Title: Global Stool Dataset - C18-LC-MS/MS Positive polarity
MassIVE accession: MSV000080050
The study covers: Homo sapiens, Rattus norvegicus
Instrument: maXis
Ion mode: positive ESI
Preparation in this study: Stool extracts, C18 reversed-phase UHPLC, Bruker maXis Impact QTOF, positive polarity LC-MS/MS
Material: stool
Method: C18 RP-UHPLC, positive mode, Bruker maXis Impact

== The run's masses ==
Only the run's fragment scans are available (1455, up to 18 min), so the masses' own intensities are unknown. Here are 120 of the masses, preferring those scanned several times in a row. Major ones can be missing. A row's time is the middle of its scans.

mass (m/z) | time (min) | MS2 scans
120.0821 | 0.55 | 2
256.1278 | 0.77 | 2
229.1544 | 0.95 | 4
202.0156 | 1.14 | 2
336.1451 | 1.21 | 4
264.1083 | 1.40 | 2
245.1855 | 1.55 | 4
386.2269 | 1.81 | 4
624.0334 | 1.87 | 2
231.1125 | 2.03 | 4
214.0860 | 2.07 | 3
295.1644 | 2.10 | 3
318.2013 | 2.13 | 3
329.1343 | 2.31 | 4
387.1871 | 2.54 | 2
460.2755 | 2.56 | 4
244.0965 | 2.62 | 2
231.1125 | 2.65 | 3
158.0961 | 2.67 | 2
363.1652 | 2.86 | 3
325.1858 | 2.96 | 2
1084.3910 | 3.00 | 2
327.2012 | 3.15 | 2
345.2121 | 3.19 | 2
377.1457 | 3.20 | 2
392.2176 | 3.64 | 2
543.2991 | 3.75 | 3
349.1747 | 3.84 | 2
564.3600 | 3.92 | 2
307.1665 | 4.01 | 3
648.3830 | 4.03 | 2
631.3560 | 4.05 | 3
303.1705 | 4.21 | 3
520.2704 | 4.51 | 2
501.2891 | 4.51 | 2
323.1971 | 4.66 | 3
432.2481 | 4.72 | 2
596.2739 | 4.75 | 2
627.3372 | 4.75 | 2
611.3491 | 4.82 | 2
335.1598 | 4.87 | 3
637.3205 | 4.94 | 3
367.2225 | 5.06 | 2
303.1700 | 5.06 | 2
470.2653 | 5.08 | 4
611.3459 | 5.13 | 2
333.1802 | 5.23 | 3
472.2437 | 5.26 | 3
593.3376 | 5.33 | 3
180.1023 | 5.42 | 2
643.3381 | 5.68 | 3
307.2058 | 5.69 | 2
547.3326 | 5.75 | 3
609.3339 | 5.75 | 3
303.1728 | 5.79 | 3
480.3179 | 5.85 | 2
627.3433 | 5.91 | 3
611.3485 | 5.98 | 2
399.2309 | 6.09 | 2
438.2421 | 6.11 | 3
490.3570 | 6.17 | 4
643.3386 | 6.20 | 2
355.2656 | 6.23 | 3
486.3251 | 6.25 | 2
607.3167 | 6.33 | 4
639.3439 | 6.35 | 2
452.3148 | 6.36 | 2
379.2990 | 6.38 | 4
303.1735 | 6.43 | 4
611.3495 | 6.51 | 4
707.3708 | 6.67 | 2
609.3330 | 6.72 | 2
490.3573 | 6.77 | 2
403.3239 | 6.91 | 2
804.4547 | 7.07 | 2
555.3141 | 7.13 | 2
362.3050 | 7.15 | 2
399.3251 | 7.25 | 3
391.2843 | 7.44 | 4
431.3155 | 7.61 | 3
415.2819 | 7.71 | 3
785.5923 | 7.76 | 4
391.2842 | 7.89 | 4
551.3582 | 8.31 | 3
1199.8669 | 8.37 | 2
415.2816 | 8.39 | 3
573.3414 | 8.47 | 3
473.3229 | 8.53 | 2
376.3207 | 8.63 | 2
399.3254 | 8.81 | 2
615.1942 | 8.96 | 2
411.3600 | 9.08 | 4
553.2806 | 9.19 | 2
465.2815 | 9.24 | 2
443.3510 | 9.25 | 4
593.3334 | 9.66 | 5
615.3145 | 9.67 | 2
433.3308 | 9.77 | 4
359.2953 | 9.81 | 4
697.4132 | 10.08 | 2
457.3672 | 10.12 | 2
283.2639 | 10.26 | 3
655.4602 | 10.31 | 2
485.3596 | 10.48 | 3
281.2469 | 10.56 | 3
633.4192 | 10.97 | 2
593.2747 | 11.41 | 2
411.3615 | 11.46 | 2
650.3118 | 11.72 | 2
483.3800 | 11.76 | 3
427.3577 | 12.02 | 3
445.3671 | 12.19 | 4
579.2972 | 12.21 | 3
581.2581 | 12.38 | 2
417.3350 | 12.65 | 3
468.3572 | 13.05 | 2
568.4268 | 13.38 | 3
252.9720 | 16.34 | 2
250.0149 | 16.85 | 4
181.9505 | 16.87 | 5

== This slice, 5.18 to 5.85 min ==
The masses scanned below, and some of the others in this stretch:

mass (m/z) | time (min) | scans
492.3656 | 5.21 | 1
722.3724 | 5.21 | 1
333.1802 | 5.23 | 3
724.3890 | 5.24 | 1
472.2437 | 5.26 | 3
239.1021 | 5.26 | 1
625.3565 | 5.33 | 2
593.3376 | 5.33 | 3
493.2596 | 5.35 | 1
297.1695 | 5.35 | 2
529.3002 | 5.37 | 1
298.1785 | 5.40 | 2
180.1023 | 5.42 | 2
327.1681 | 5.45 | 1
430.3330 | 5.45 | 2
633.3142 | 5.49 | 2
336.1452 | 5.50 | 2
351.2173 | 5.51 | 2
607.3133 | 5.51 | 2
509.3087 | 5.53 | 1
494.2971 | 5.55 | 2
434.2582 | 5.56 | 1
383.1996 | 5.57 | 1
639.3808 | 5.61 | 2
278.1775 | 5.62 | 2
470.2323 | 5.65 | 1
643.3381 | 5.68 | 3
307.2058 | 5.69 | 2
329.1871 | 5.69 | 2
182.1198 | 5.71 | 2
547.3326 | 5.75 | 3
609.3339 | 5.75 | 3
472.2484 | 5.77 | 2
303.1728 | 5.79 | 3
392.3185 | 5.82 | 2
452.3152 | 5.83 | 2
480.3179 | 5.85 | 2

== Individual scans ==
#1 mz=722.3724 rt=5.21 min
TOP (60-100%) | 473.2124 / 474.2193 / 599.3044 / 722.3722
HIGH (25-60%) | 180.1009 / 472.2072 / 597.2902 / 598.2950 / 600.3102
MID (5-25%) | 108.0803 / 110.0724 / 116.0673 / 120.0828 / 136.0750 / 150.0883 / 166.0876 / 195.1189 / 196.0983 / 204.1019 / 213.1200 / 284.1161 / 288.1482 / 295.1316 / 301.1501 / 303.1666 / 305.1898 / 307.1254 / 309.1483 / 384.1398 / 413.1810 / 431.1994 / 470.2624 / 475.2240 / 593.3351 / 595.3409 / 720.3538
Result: Small ions: 136.0750 C8H10NO+, 108.0803 C7H10N+. Formula: undetermined. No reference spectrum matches.

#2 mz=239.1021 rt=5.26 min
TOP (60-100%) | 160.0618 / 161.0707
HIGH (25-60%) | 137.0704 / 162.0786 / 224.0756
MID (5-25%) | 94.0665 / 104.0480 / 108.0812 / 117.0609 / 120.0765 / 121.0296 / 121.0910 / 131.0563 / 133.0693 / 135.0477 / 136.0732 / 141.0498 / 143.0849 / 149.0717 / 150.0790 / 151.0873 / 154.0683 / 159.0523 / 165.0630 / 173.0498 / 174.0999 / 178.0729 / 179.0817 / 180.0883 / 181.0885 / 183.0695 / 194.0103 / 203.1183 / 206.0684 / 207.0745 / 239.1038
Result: Mass differences fit CH4O to 207.0745, C2H4O2 to 179.0817. Small ions: 160.0618 C7H6N5+, 143.0849 C11H11+, 137.0704 C7H9N2O+. Formula: undetermined. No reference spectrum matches.

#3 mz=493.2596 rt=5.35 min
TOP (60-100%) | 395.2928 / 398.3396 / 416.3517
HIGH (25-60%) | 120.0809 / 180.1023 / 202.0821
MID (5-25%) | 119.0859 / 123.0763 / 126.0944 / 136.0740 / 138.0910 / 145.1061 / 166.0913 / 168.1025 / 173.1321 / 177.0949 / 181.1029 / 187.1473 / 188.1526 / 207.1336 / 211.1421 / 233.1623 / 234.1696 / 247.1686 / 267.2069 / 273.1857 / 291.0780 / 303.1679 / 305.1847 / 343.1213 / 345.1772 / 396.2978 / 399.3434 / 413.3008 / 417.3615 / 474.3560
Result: Small ions: 173.1321 C13H17+, 138.0910 C8H12NO+, 120.0809 C8H10N+. Commonly read as 120.0809 (phenylalanine immonium), though other structures fit. Formula: undetermined. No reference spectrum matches.

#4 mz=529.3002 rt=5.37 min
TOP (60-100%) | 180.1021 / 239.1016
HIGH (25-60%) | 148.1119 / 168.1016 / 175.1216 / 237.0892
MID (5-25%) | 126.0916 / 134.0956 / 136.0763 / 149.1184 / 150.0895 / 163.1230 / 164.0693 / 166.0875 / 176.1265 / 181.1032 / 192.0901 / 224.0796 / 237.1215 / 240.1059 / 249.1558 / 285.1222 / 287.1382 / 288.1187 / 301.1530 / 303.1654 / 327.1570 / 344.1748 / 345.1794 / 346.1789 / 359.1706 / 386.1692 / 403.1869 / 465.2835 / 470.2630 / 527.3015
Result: Mass differences fit CH2O2 + H2O to 465.2835. Small ions: 163.1230 C10H15N2+, 148.1119 C10H14N+, 134.0956 C9H12N+, 126.0916 C7H12NO+. Formula: undetermined. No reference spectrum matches.

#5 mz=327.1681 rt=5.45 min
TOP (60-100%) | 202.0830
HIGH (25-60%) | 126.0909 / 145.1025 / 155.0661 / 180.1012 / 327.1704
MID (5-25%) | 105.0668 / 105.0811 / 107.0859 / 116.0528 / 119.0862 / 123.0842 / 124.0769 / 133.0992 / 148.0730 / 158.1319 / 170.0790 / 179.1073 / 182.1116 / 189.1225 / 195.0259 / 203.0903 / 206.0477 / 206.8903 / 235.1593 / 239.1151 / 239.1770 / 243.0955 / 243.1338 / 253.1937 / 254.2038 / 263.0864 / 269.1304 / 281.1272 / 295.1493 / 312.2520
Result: Small ions: 126.0909 C7H12NO+. Formula: undetermined. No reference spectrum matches.

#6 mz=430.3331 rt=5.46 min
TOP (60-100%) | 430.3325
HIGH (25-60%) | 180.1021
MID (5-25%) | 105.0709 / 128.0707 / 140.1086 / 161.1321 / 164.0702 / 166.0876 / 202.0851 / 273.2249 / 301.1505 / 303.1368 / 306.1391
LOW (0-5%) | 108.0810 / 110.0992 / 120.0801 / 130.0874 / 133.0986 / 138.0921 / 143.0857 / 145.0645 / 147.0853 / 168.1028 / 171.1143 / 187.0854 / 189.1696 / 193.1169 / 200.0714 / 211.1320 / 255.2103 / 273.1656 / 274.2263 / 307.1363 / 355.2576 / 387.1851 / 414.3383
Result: Ion formula probably C27H44NO3+. This scan alone may not settle the call.

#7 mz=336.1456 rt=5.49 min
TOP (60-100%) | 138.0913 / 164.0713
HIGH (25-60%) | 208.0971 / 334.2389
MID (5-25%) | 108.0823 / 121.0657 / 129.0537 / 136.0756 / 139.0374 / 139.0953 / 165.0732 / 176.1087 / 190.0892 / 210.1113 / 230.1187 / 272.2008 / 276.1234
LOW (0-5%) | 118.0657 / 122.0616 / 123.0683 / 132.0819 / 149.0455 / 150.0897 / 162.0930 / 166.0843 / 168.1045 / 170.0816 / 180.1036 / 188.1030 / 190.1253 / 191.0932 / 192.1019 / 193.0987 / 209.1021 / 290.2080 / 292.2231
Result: Mass differences fit C2H4O2 to 276.1234. Small ions: 138.0913 C8H12NO+, 136.0756 C8H10NO+. Formula: undetermined. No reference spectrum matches.

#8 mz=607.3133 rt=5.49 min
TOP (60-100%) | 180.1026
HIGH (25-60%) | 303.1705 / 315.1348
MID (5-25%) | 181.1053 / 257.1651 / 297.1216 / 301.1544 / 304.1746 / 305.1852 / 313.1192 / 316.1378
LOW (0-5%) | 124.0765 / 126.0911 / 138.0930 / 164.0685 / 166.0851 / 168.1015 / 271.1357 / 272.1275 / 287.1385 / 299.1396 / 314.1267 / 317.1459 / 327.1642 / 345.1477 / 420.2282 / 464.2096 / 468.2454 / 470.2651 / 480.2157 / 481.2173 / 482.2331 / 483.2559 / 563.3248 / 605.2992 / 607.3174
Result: Ion formula probably C33H43N4O7+. This scan alone may not settle the call.

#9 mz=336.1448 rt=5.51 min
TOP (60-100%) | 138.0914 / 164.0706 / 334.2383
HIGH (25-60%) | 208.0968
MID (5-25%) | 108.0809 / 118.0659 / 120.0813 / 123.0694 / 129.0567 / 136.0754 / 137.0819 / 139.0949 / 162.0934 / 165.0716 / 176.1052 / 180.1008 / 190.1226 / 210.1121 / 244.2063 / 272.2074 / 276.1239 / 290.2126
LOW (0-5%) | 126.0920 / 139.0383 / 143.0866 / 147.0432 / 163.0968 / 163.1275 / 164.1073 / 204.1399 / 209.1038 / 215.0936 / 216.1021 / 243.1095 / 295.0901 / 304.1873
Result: Ion formula probably C17H22NO6+. This scan alone may not settle the call.
Annotated peaks:
210.1121 C11H16NO3+
208.0968 C11H14NO3+
190.1226 C12H16NO+
180.1008 C10H14NO2+
164.0706 C9H10NO2+
147.0432 C9H7O2+
139.0383 C7H7O3+
138.0914 C8H12NO+
136.0754 C8H10NO+
129.0567 C9H7N+•
126.0920 C7H12NO+
120.0813 C8H10N+
108.0809 C7H10N+

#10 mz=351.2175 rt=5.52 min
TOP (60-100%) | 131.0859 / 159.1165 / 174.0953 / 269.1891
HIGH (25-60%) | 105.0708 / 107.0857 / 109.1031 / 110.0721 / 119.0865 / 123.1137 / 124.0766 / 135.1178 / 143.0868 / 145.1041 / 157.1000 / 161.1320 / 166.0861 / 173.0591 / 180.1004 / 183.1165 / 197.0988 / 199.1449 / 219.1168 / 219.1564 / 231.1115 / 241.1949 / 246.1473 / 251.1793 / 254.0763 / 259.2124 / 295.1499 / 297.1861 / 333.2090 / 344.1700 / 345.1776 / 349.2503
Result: Ion formula probably C20H31O5+. This scan alone may not settle the call.

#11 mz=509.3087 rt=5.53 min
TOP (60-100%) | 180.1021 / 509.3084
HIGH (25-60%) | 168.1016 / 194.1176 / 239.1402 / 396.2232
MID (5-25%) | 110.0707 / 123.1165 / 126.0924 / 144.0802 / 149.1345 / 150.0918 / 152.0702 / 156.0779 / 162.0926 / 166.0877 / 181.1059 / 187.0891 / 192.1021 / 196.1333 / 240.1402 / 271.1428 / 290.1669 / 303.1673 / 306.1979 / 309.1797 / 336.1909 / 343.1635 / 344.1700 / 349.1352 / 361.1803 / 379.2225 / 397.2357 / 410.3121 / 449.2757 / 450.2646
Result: Small ions: 152.0702 C8H10NO2+, 144.0802 C10H10N+, 123.1165 C9H15+, 110.0707 C5H8N3+. Formula: undetermined. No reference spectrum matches.

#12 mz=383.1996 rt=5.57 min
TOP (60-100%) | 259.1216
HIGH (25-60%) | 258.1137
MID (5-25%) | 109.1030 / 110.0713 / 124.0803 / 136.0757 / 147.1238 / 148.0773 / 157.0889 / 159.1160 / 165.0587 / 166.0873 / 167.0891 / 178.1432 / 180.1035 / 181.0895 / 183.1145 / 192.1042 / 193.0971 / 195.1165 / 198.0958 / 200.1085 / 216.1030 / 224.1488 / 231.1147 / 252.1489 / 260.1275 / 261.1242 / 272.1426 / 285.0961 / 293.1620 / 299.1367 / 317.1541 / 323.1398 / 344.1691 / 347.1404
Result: Small ions: 159.1160 C12H15+, 147.1238 C5H15N4O+, 136.0757 C8H10NO+, 110.0713 C5H8N3+. Formula: undetermined. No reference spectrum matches.

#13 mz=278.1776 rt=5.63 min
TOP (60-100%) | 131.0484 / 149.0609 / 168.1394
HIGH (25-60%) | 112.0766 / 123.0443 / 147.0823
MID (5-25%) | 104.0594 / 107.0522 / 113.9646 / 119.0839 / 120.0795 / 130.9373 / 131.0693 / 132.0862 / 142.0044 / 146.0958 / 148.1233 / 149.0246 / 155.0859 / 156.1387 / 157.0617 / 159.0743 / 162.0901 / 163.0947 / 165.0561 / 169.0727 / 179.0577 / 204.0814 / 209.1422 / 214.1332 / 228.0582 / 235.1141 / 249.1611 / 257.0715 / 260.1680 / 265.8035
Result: Formula: undetermined. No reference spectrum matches.

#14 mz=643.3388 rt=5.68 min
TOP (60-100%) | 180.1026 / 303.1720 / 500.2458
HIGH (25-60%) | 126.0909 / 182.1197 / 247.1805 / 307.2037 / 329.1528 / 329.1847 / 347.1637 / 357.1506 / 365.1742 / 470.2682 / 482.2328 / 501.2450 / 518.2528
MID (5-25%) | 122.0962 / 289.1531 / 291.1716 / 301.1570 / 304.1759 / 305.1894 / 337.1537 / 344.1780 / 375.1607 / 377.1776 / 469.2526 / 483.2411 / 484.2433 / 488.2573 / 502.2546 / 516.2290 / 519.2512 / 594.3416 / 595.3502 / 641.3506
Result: Small ions: 126.0909 C7H12NO+, 122.0962 C8H12N+. Formula: undetermined. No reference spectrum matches.

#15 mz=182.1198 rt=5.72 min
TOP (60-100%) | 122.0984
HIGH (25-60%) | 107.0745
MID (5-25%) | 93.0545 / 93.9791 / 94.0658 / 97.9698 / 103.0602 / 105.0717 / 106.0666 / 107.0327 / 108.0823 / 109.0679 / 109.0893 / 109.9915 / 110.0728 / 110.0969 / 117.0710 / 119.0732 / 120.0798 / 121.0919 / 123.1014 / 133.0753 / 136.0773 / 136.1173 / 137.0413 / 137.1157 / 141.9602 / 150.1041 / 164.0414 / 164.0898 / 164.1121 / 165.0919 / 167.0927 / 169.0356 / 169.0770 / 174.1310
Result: Mass differences fit NH3 to 165.0919, C2H4O2 to 122.0984. Formula: undetermined. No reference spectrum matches.

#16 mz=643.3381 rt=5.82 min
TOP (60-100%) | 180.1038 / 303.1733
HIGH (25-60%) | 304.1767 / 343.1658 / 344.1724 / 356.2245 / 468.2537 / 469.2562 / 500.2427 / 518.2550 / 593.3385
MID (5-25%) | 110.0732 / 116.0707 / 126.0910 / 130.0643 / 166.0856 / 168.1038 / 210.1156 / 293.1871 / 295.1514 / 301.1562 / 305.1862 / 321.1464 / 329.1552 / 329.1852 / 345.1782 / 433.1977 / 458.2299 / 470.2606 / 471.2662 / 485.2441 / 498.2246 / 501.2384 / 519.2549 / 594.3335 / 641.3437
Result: Small ions: 130.0643 C9H8N+, 126.0910 C7H12NO+, 116.0707 C5H10NO2+. Commonly read as 130.0643 (indole methylene), though other structures fit. Formula: undetermined. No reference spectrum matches.

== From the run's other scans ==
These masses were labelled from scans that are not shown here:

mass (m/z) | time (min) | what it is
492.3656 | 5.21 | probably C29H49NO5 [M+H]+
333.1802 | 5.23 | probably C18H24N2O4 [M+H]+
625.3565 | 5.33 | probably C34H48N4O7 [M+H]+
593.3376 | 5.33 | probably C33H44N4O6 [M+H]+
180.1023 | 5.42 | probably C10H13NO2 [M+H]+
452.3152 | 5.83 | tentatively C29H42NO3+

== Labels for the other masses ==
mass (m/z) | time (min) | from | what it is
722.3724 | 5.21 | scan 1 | unknown
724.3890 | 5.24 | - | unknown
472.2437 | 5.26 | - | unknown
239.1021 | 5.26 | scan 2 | unknown
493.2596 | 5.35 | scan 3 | unknown
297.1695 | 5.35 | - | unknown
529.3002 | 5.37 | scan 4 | unknown
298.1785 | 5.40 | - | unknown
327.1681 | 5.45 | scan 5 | unknown
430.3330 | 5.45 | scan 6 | tentatively C27H44NO3+
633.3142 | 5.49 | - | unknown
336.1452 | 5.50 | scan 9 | tentatively C17H22NO6+
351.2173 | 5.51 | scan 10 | tentatively C20H31O5+
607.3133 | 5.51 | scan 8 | tentatively C33H43N4O7+
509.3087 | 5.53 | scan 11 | unknown
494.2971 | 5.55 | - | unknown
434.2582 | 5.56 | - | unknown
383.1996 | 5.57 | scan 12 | unknown
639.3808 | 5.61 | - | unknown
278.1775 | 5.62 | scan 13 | unknown
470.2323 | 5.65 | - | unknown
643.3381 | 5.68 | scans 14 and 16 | unknown
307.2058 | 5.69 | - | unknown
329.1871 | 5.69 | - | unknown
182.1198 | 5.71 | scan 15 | unknown
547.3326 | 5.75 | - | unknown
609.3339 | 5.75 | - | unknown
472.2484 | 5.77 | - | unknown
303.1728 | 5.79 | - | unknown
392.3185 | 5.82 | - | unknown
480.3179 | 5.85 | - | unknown